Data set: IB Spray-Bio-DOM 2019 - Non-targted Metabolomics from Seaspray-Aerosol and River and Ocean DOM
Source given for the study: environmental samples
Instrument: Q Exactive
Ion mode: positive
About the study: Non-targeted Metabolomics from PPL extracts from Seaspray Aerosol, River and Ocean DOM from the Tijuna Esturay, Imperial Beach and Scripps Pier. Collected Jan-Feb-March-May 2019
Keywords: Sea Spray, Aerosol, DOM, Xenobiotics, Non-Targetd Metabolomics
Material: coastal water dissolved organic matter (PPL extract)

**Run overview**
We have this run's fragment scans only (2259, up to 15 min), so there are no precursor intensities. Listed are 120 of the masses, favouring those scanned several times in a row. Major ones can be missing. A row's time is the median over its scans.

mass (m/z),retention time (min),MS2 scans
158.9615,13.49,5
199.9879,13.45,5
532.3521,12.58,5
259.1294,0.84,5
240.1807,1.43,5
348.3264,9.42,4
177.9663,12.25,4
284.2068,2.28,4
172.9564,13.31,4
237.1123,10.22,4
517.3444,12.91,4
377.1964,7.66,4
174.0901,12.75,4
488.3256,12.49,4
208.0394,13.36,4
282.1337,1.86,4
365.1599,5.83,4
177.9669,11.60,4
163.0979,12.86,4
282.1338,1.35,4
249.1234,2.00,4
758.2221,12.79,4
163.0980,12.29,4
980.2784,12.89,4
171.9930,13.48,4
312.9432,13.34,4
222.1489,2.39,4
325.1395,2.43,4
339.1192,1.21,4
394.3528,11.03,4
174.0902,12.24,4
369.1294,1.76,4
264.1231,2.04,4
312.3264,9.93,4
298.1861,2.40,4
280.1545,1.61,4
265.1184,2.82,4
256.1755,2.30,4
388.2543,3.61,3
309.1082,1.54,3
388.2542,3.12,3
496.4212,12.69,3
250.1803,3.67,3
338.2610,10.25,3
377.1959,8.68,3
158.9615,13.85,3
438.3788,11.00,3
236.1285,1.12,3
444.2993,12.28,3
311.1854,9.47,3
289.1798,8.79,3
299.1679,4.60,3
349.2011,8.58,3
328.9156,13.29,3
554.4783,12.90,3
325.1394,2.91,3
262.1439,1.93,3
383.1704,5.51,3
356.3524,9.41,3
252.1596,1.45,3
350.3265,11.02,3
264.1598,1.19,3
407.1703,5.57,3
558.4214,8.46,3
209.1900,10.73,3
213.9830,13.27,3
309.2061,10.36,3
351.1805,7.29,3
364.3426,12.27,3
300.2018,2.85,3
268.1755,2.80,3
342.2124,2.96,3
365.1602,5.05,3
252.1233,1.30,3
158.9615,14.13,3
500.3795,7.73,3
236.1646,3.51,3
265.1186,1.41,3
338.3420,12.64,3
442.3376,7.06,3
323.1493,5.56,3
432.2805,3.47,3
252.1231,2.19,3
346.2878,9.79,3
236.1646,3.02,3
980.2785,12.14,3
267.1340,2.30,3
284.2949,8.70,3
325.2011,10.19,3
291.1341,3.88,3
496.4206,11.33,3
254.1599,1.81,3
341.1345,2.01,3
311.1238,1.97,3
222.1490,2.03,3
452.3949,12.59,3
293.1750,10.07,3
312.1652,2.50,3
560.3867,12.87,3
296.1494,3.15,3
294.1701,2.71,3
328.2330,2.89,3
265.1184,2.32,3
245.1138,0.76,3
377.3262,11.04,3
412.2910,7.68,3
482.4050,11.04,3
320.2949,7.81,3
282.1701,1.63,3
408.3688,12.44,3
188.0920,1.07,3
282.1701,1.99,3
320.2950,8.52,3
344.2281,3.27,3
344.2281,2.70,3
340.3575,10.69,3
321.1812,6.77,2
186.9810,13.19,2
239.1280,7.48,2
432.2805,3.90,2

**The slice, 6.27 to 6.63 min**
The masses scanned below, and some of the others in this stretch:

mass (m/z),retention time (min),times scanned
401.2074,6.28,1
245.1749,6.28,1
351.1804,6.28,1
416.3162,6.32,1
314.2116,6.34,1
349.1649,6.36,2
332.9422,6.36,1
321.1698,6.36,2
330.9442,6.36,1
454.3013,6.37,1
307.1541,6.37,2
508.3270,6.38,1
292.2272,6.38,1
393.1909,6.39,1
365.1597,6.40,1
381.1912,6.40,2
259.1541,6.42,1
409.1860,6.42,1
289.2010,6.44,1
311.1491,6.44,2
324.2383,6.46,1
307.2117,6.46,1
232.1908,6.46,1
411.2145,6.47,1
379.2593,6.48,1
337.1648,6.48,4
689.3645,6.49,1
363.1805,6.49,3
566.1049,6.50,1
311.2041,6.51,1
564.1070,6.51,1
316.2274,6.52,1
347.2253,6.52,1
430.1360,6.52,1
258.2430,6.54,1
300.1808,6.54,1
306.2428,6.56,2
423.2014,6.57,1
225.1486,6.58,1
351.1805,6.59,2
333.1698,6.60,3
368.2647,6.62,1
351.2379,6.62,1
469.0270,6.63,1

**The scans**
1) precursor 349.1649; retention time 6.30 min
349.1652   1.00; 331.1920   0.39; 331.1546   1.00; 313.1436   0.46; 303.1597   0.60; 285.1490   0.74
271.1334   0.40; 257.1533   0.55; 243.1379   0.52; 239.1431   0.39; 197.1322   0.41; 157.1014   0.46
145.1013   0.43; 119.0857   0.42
Ion formula C19H25O6+; adduct and structure open. Confidence 1.00.
Assigned peaks:
- m/z 119.0857 C9H11+
- m/z 145.1013 C11H13+
- m/z 157.1014 C12H13+
- m/z 197.1322 C15H17+
- m/z 239.1431 C17H19O+
- m/z 243.1379 C16H19O2+
- m/z 257.1533 C17H21O2+ loss of C2H4O4
- m/z 271.1334 C17H19O3+ loss of C2H6O3
- m/z 285.1490 C18H21O3+ loss of CH2O2 + H2O
- m/z 303.1597 C18H23O4+ loss of CH2O2
- m/z 313.1436 C19H21O4+ loss of 2 H2O
- m/z 331.1546 C19H23O5+ loss of H2O
- m/z 349.1652 C19H25O6+ (precursor)

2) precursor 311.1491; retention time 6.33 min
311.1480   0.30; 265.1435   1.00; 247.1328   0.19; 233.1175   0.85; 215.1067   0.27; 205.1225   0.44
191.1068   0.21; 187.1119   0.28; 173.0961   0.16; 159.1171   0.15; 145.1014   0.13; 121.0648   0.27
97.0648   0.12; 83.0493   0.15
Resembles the [M+H]+ spectrum of a known compound (COC(=O)C1=CC(O)C23OOC1CC2(C)CCC3C(C)C, m/z 297.1697); the precursor differs by +O -H2. Likely C16H22O6, observed as [M+H]+. The scaffold is a hypothesis.
Assigned peaks:
- m/z 83.0493 C5H7O+
- m/z 97.0648 C6H9O+
- m/z 121.0648 C8H9O+
- m/z 145.1014 C11H13+
- m/z 159.1171 C12H15+
- m/z 173.0961 C12H13O+
- m/z 187.1119 C13H15O+
- m/z 191.1068 C12H15O2+
- m/z 205.1225 C13H17O2+
- m/z 215.1067 C14H15O2+
- m/z 233.1175 C14H17O3+ loss of C2H6O3
- m/z 247.1328 C15H19O3+ loss of CH2O2 + H2O
- m/z 265.1435 C15H21O4+ loss of CH2O2
- m/z 311.1480 C16H23O6+ (precursor)

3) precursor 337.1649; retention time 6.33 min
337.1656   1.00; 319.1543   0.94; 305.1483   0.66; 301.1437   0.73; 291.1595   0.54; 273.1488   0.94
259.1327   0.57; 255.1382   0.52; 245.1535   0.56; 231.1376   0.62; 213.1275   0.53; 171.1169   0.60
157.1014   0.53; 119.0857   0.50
Ion C18H25O6+, likely [M+H]+ of C18H24O6; structure open. Confidence 0.96.
Assigned peaks:
- m/z 119.0857 C9H11+
- m/z 157.1014 C12H13+
- m/z 171.1169 C13H15+
- m/z 213.1275 C15H17O+
- m/z 231.1376 C15H19O2+
- m/z 245.1535 C16H21O2+ loss of C2H4O4
- m/z 255.1382 C17H19O2+
- m/z 259.1327 C16H19O3+ loss of C2H6O3
- m/z 273.1488 C17H21O3+ loss of CH2O2 + H2O
- m/z 291.1595 C17H23O4+ loss of CH2O2
- m/z 301.1437 C18H21O4+ loss of 2 H2O
- m/z 319.1543 C18H23O5+ loss of H2O
- m/z 337.1656 C18H25O6+ (precursor)

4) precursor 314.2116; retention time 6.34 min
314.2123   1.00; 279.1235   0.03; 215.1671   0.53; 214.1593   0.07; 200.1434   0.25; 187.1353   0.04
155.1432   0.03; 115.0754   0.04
Ion C20H28NO2+, likely [M+H]+ of C20H27NO2; structure open. Confidence 0.71.
Assigned peaks:
- m/z 115.0754 C6H11O2+
- m/z 155.1432 C10H19O+
- m/z 200.1434 C14H18N+
- m/z 214.1593 C15H20N+
- m/z 215.1671 C15H21N+•
- m/z 314.2123 C20H28NO2+ (precursor)

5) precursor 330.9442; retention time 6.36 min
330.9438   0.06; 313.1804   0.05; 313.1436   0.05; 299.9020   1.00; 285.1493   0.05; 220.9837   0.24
Ion C11H13Br2N2+, likely [M+H]+ of C11H12Br2N2; structure open. Confidence 0.99. Class: Indoles and derivatives.
Assigned peaks:
- m/z 220.9837 C10H8BrN+•
- m/z 299.9020 C10H8Br2N+ loss of CH5N
- m/z 330.9438 C11H13Br2N2+ (precursor)

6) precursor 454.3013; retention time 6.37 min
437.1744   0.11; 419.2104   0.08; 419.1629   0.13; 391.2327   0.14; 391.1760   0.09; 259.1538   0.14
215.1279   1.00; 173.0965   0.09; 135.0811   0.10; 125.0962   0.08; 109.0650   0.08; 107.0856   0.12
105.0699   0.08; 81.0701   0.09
Ion C21H44NO9+, likely [M+NH4]+ of C21H40O9; structure open. A better scan would help confirm this. Confidence 0.71.
Assigned peaks:
- m/z 81.0701 C6H9+
- m/z 105.0699 C8H9+
- m/z 107.0856 C8H11+
- m/z 109.0650 C7H9O+
- m/z 125.0962 C8H13O+
- m/z 135.0811 C9H11O+
- m/z 173.0965 C12H13O+
- m/z 215.1279 C11H19O4+
- m/z 391.2327 C19H35O8+

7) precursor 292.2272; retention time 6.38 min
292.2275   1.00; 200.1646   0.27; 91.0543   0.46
Ion C18H30NO2+, likely [M]+ of C18H30NO2; structure open. Confidence 0.89. Class: Benzene and substituted derivatives.
Assigned peaks:
- m/z 91.0543 C7H7+
- m/z 200.1646 C11H22NO2+ loss of C7H8
- m/z 292.2275 C18H30NO2+ (precursor)
Chance of each structure for C18H30NO2 [M]+:
- C[N+](C)(CCCCCCCCC(=O)O)Cc1ccccc1 (in silico): 13%
- not listed: 87%

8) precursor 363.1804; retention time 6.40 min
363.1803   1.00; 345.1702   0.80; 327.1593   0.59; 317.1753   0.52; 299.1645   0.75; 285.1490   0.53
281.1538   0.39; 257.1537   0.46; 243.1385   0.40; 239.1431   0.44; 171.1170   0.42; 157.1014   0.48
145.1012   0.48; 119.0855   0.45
Ion formula C20H27O6+; adduct and structure open. Confidence 1.00.
Assigned peaks:
- m/z 119.0855 C9H11+
- m/z 145.1012 C11H13+
- m/z 157.1014 C12H13+
- m/z 171.1170 C13H15+
- m/z 239.1431 C17H19O+
- m/z 243.1385 C16H19O2+
- m/z 257.1537 C17H21O2+
- m/z 281.1538 C19H21O2+
- m/z 285.1490 C18H21O3+ loss of C2H6O3
- m/z 299.1645 C19H23O3+ loss of CH2O2 + H2O
- m/z 317.1753 C19H25O4+ loss of CH2O2
- m/z 327.1593 C20H23O4+ loss of 2 H2O
- m/z 345.1702 C20H25O5+ loss of H2O
- m/z 363.1803 C20H27O6+ (precursor)

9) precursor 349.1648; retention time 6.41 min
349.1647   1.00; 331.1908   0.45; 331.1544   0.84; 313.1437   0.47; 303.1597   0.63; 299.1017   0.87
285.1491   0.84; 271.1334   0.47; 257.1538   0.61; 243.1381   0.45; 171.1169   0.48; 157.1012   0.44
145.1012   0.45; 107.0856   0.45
Ion formula C19H25O6+; adduct and structure open. Confidence 0.99.
Assigned peaks:
- m/z 107.0856 C8H11+
- m/z 145.1012 C11H13+
- m/z 157.1012 C12H13+
- m/z 171.1169 C13H15+
- m/z 243.1381 C16H19O2+
- m/z 257.1538 C17H21O2+ loss of C2H4O4
- m/z 271.1334 C17H19O3+ loss of C2H6O3
- m/z 285.1491 C18H21O3+ loss of CH2O2 + H2O
- m/z 303.1597 C18H23O4+ loss of CH2O2
- m/z 313.1437 C19H21O4+ loss of 2 H2O
- m/z 331.1544 C19H23O5+ loss of H2O
- m/z 349.1647 C19H25O6+ (precursor)

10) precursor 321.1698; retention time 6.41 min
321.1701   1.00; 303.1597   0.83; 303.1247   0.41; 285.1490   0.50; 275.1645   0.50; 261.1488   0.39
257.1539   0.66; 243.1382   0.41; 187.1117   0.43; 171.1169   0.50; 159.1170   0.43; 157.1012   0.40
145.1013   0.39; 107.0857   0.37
Ion formula C18H25O5+; adduct and structure open. Confidence 1.00.
Assigned peaks:
- m/z 107.0857 C8H11+
- m/z 145.1013 C11H13+
- m/z 157.1012 C12H13+
- m/z 159.1170 C12H15+
- m/z 171.1169 C13H15+
- m/z 187.1117 C13H15O+
- m/z 243.1382 C16H19O2+ loss of C2H6O3
- m/z 257.1539 C17H21O2+ loss of CH2O2 + H2O
- m/z 261.1488 C16H21O3+ loss of C2H4O2
- m/z 275.1645 C17H23O3+ loss of CH2O2
- m/z 285.1490 C18H21O3+ loss of 2 H2O
- m/z 303.1597 C18H23O4+ loss of H2O
- m/z 321.1701 C18H25O5+ (precursor)

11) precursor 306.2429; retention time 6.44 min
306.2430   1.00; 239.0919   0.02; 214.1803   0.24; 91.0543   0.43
Ion C19H32NO2+, likely [M]+ of C19H32NO2; structure open. Confidence 0.86.
Assigned peaks:
- m/z 91.0543 C7H7+
- m/z 214.1803 C12H24NO2+ loss of C7H8
- m/z 306.2430 C19H32NO2+ (precursor)
Chance of each structure:
- C[N+](C)(CCCCCCCCCC(=O)O)Cc1ccccc1 as [M]+ (in silico): 16%
- O=C(O)CCCCCCCCCCCNCc1ccccc1 as [M+H]+ (in silico): 3%
- not listed: 81%

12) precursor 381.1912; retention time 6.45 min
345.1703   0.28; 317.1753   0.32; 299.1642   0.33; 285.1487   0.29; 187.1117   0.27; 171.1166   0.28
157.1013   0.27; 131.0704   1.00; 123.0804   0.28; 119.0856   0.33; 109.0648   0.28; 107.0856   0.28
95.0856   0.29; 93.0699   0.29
Ion C20H29O7+, likely [M+H]+ of C20H28O7; structure open. Confidence 0.93.
Assigned peaks:
- m/z 93.0699 C7H9+
- m/z 95.0856 C7H11+
- m/z 107.0856 C8H11+
- m/z 109.0648 C7H9O+
- m/z 119.0856 C9H11+
- m/z 123.0804 C8H11O+
- m/z 131.0704 C6H11O3+
- m/z 157.1013 C12H13+
- m/z 171.1166 C13H15+
- m/z 187.1117 C13H15O+
- m/z 285.1487 C18H21O3+
- m/z 299.1642 C19H23O3+
- m/z 317.1753 C19H25O4+ loss of CH2O2 + H2O
- m/z 345.1703 C20H25O5+ loss of 2 H2O

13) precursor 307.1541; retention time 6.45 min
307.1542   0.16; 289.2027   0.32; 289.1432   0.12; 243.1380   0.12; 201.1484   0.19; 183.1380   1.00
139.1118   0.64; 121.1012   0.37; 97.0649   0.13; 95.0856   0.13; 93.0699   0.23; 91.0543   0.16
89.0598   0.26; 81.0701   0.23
Ion formula C17H23O5+; adduct and structure open. Confidence 1.00.
Assigned peaks:
- m/z 81.0701 C6H9+
- m/z 91.0543 C7H7+
- m/z 93.0699 C7H9+
- m/z 95.0856 C7H11+
- m/z 97.0649 C6H9O+
- m/z 121.1012 C9H13+
- m/z 139.1118 C9H15O+
- m/z 183.1380 C11H19O2+
- m/z 243.1380 C16H19O2+ loss of CH2O2 + H2O
- m/z 289.1432 C17H21O4+ loss of H2O
- m/z 307.1542 C17H23O5+ (precursor)

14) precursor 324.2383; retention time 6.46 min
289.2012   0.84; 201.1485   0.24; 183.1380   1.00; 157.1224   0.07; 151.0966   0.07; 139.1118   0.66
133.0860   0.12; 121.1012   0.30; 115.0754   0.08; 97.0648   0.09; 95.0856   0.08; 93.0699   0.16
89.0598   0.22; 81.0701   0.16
Ion C15H34NO6+, likely [M+NH4]+ of C15H30O6; structure open. Confidence 1.00. Class: Fatty Acyls.
Assigned peaks:
- m/z 81.0701 C6H9+
- m/z 89.0598 C4H9O2+
- m/z 93.0699 C7H9+
- m/z 95.0856 C7H11+
- m/z 97.0648 C6H9O+
- m/z 115.0754 C6H11O2+
- m/z 121.1012 C9H13+
- m/z 133.0860 C6H13O3+
- m/z 139.1118 C9H15O+
- m/z 151.0966 C6H15O4+
- m/z 157.1224 C9H17O2+
- m/z 289.2012 C15H29O5+ loss of H2O + NH3
Chance of each structure for C15H30O6 [M+NH4]+:
- O=C(CCCCCCCCO)OCCOCCOCCO (in silico): 7%
- O=C(O)CCCCCCCCOCCOCCOCCO (in silico): 3%
- not listed: 90%

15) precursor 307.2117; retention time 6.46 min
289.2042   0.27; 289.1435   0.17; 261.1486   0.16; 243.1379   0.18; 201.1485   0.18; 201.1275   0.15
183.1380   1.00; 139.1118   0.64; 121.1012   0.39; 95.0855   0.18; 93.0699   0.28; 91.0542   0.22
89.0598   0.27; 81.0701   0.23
Comes out with scan 14, and together they fit one molecule, C15H30O6, as [M+NH4]+ there and [M+H]+ here. So this ion is probably C15H31O6+.
Assigned peaks:
- m/z 81.0701 C6H9+
- m/z 89.0598 C4H9O2+
- m/z 91.0542 C7H7+
- m/z 93.0699 C7H9+
- m/z 95.0855 C7H11+
- m/z 121.1012 C9H13+
- m/z 139.1118 C9H15O+
- m/z 201.1485 C11H21O3+
Chance of each structure for C15H30O6 [M+H]+:
- O=C(CCCCCCCCO)OCCOCCOCCO (in silico): 10%
- not listed: 90%

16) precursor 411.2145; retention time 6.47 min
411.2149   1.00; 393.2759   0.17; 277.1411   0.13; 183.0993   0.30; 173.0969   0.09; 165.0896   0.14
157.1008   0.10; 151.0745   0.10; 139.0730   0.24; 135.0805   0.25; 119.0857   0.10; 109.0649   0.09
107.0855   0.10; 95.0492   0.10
Ion formula probably C23H32NaO5+. Confidence 0.85.
Assigned peaks:
- m/z 95.0492 C6H7O+
- m/z 107.0855 C8H11+
- m/z 109.0649 C7H9O+
- m/z 119.0857 C9H11+
- m/z 135.0805 C9H11O+
- m/z 139.0730 C6H12NaO2+
- m/z 151.0745 C9H11O2+
- m/z 157.1008 C12H13+
- m/z 165.0896 C8H14NaO2+
- m/z 173.0969 C12H13O+
- m/z 183.0993 C8H16NaO3+
- m/z 277.1411 C14H22NaO4+
- m/z 411.2149 C23H32NaO5+ (precursor)

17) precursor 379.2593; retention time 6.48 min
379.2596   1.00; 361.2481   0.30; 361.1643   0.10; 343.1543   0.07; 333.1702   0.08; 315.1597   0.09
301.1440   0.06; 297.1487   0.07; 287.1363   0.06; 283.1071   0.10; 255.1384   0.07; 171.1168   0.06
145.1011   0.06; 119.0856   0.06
Ion formula probably C21H35N2O4+. A better scan would help confirm this. Confidence 0.80.
Assigned peaks:
- m/z 119.0856 C9H11+
- m/z 145.1011 C11H13+
- m/z 171.1168 C13H15+
- m/z 361.2481 C21H33N2O3+ loss of H2O
- m/z 379.2596 C21H35N2O4+ (precursor)

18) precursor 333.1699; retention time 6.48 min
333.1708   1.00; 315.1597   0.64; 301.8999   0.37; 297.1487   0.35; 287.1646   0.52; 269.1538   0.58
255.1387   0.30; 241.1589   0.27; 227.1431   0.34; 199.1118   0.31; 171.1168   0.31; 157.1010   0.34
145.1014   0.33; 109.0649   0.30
Ion formula C19H25O5+; adduct and structure open. Confidence 1.00.
Assigned peaks:
- m/z 109.0649 C7H9O+
- m/z 145.1014 C11H13+
- m/z 157.1010 C12H13+
- m/z 171.1168 C13H15+
- m/z 199.1118 C14H15O+
- m/z 227.1431 C16H19O+
- m/z 241.1589 C17H21O+ loss of C2H4O4
- m/z 255.1387 C17H19O2+ loss of C2H6O3
- m/z 269.1538 C18H21O2+ loss of CH2O2 + H2O
- m/z 287.1646 C18H23O3+ loss of CH2O2
- m/z 297.1487 C19H21O3+ loss of 2 H2O
- m/z 315.1597 C19H23O4+ loss of H2O
- m/z 333.1708 C19H25O5+ (precursor)

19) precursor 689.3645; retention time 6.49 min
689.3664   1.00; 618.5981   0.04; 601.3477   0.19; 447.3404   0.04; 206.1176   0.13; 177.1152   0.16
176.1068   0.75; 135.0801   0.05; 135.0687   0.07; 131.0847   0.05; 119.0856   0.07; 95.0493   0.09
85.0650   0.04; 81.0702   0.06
Small ions: 135.0801 C9H11O+, 119.0856 C9H11+, 95.0493 C6H7O+, 85.0650 C5H9O+, 81.0702 C6H9+.

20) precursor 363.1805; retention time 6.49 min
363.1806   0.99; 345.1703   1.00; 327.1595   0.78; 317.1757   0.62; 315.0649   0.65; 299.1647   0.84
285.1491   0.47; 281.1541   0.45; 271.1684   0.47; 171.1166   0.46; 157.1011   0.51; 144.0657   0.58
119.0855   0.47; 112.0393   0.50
Ion formula C20H27O6+; adduct and structure open. Confidence 1.00.
Assigned peaks:
- m/z 119.0855 C9H11+
- m/z 157.1011 C12H13+
- m/z 171.1166 C13H15+
- m/z 281.1541 C19H21O2+
- m/z 285.1491 C18H21O3+ loss of C2H6O3
- m/z 299.1647 C19H23O3+ loss of CH2O2 + H2O
- m/z 317.1757 C19H25O4+ loss of CH2O2
- m/z 327.1595 C20H23O4+ loss of 2 H2O
- m/z 345.1703 C20H25O5+ loss of H2O
- m/z 363.1806 C20H27O6+ (precursor)

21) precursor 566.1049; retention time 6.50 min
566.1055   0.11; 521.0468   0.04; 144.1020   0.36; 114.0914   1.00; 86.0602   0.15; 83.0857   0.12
Small ions: 144.1020 C7H14NO2+, 114.0914 C6H12NO+, 86.0602 C4H8NO+, 83.0857 C6H11+.

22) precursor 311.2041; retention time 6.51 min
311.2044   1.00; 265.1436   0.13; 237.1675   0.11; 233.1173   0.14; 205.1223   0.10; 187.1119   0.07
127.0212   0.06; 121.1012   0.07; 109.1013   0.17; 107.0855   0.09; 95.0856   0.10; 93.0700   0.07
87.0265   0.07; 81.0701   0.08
Ion formula probably C17H28NO4+. The selected precursor is its M+1 isotope peak. Confidence 0.68.

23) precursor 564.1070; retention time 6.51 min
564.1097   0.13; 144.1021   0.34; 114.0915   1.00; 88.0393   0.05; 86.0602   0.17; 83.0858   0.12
Small ions: 144.1021 C7H14NO2+, 114.0915 C6H12NO+, 86.0602 C4H8NO+, 83.0858 C6H11+.

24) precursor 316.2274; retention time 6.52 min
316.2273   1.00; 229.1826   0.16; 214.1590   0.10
Ion formula C20H30NO2+; adduct and structure open. Confidence 0.99.
Assigned peaks:
- m/z 214.1590 C15H20N+
- m/z 229.1826 C16H23N+•
- m/z 316.2273 C20H30NO2+ (precursor)

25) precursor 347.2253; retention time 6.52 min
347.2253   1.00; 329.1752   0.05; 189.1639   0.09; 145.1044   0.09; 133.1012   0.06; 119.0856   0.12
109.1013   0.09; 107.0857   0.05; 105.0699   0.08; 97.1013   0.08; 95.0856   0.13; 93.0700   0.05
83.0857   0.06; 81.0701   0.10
Small ions: 133.1012 C10H13+, 119.0856 C9H11+, 109.1013 C8H13+, 107.0857 C8H11+, 105.0699 C8H9+, 97.1013 C7H13+, 95.0856 C7H11+, 93.0700 C7H9+, 83.0857 C6H11+, 81.0701 C6H9+. Formula candidates: C18H35O4S+ 0.42.

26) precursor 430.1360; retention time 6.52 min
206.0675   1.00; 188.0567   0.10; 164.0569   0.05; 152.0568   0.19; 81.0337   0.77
Small ions: 81.0337 C5H5O+. Formula candidates: C19H28NO6S2+ 0.22.

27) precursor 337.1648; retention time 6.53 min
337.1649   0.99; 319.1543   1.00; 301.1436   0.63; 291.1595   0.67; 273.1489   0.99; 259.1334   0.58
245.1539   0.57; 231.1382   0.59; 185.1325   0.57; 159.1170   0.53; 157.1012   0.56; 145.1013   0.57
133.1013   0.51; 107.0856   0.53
Ion C18H25O6+, likely [M+H]+ of C18H24O6; structure open. Confidence 0.96.
Assigned peaks:
- m/z 107.0856 C8H11+
- m/z 133.1013 C10H13+
- m/z 145.1013 C11H13+
- m/z 157.1012 C12H13+
- m/z 159.1170 C12H15+
- m/z 185.1325 C14H17+
- m/z 231.1382 C15H19O2+
- m/z 245.1539 C16H21O2+ loss of C2H4O4
- m/z 259.1334 C16H19O3+ loss of C2H6O3
- m/z 273.1489 C17H21O3+ loss of CH2O2 + H2O
- m/z 291.1595 C17H23O4+ loss of CH2O2
- m/z 301.1436 C18H21O4+ loss of 2 H2O
- m/z 319.1543 C18H23O5+ loss of H2O
- m/z 337.1649 C18H25O6+ (precursor)

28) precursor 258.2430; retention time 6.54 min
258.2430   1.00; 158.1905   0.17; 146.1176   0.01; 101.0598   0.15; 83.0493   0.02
Ion C15H32NO2+, likely [M]+ of C15H32NO2; structure open. Confidence 0.81.
Assigned peaks:
- m/z 83.0493 C5H7O+
- m/z 101.0598 C5H9O2+
- m/z 146.1176 C7H16NO2+
- m/z 158.1905 C10H24N+
- m/z 258.2430 C15H32NO2+ (precursor)
Chance of each structure for C15H32NO2 [M]+:
- CCCCCCCC[N+](C)(C)CCCCC(=O)O (in silico): 20%
- not listed: 80%

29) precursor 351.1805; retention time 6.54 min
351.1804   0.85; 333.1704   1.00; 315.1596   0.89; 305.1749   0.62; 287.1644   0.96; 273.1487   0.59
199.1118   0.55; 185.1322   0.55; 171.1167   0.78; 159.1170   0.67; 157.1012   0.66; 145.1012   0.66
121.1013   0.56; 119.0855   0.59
Ion C19H27O6+, likely [M+H]+ of C19H26O6; structure open. Confidence 0.92.
Assigned peaks:
- m/z 119.0855 C9H11+
- m/z 121.1013 C9H13+
- m/z 145.1012 C11H13+
- m/z 157.1012 C12H13+
- m/z 159.1170 C12H15+
- m/z 171.1167 C13H15+
- m/z 185.1322 C14H17+
- m/z 199.1118 C14H15O+
- m/z 273.1487 C17H21O3+ loss of C2H6O3
- m/z 287.1644 C18H23O3+ loss of CH2O2 + H2O
- m/z 305.1749 C18H25O4+ loss of CH2O2
- m/z 315.1596 C19H23O4+ loss of 2 H2O
- m/z 333.1704 C19H25O5+ loss of H2O
- m/z 351.1804 C19H27O6+ (precursor)

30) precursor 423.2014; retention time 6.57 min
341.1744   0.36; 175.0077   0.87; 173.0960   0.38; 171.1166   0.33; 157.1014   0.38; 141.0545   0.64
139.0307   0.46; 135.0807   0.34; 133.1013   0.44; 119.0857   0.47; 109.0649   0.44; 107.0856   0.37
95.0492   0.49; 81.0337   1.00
Ion C22H31O8+, likely [M+H]+ of C22H30O8; structure open. Confidence 0.92.
Assigned peaks:
- m/z 81.0337 C5H5O+
- m/z 95.0492 C6H7O+
- m/z 107.0856 C8H11+
- m/z 109.0649 C7H9O+
- m/z 119.0857 C9H11+
- m/z 133.1013 C10H13+
- m/z 135.0807 C9H11O+
- m/z 141.0545 C7H9O3+
- m/z 157.1014 C12H13+
- m/z 171.1166 C13H15+
- m/z 173.0960 C12H13O+
- m/z 341.1744 C21H25O4+

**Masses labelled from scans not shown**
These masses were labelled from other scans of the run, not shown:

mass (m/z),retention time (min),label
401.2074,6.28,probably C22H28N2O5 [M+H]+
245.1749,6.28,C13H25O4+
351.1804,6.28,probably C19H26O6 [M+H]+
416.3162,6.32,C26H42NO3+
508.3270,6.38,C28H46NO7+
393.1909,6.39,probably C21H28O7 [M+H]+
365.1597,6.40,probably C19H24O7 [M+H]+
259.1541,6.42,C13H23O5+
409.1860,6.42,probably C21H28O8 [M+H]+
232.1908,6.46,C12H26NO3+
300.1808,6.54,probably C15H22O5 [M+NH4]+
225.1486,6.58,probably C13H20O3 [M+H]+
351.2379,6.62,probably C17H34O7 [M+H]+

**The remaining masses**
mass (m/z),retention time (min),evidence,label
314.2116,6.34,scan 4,probably C20H27NO2 [M+H]+
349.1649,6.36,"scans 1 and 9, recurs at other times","C19H25O6+ (perhaps background, or a peak's tail)"
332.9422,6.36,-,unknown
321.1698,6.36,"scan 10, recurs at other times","C18H25O5+ (perhaps background, or a peak's tail)"
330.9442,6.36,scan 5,probably C11H12Br2N2 [M+H]+
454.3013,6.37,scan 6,probably C21H40O9 [M+NH4]+
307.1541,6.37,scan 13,C17H23O5+
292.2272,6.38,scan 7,probably C18H30NO2 [M]+
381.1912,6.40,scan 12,probably C20H28O7 [M+H]+
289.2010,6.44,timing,probably [M+H-H2O]+ of the molecule that gives 307.2117 (C15H30O6)
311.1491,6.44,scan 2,probably C16H22O6 [M+H]+
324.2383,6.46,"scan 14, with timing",probably [M+NH4]+ of the molecule that gives 307.2117 (C15H30O6)
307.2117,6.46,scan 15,probably C15H30O6 [M+H]+
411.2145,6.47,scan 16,tentatively C23H32NaO5+
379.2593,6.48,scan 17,tentatively C21H35N2O4+
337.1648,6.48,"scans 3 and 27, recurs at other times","probably C18H24O6 [M+H]+ (perhaps background, or a peak's tail)"
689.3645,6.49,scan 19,unknown
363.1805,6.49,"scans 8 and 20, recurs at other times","C20H27O6+ (perhaps background, or a peak's tail)"
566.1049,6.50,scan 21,unknown
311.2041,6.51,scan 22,perhaps an isotope peak of C17H28NO4+
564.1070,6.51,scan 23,unknown
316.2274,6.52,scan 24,C20H30NO2+
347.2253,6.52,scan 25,unknown
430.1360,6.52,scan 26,unknown
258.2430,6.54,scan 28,probably C15H32NO2 [M]+
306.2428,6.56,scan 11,probably C19H32NO2 [M]+
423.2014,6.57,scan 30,probably C22H30O8 [M+H]+
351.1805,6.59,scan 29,probably C19H26O6 [M+H]+
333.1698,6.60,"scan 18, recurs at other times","C19H25O5+ (perhaps background, or a peak's tail)"
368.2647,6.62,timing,probably [M+NH4]+ of the molecule that gives 351.2379 (C17H34O7)
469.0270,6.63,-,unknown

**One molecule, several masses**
- At 6.46 min, 3 masses probably come from one molecule, C15H30O6: 307.2117 [M+H]+, 324.2383 [M+NH4]+ and 289.2010 [M+H-H2O]+.
- At 6.62 min, 2 masses probably come from one molecule, C17H34O7: 351.2379 [M+H]+ and 368.2647 [M+NH4]+.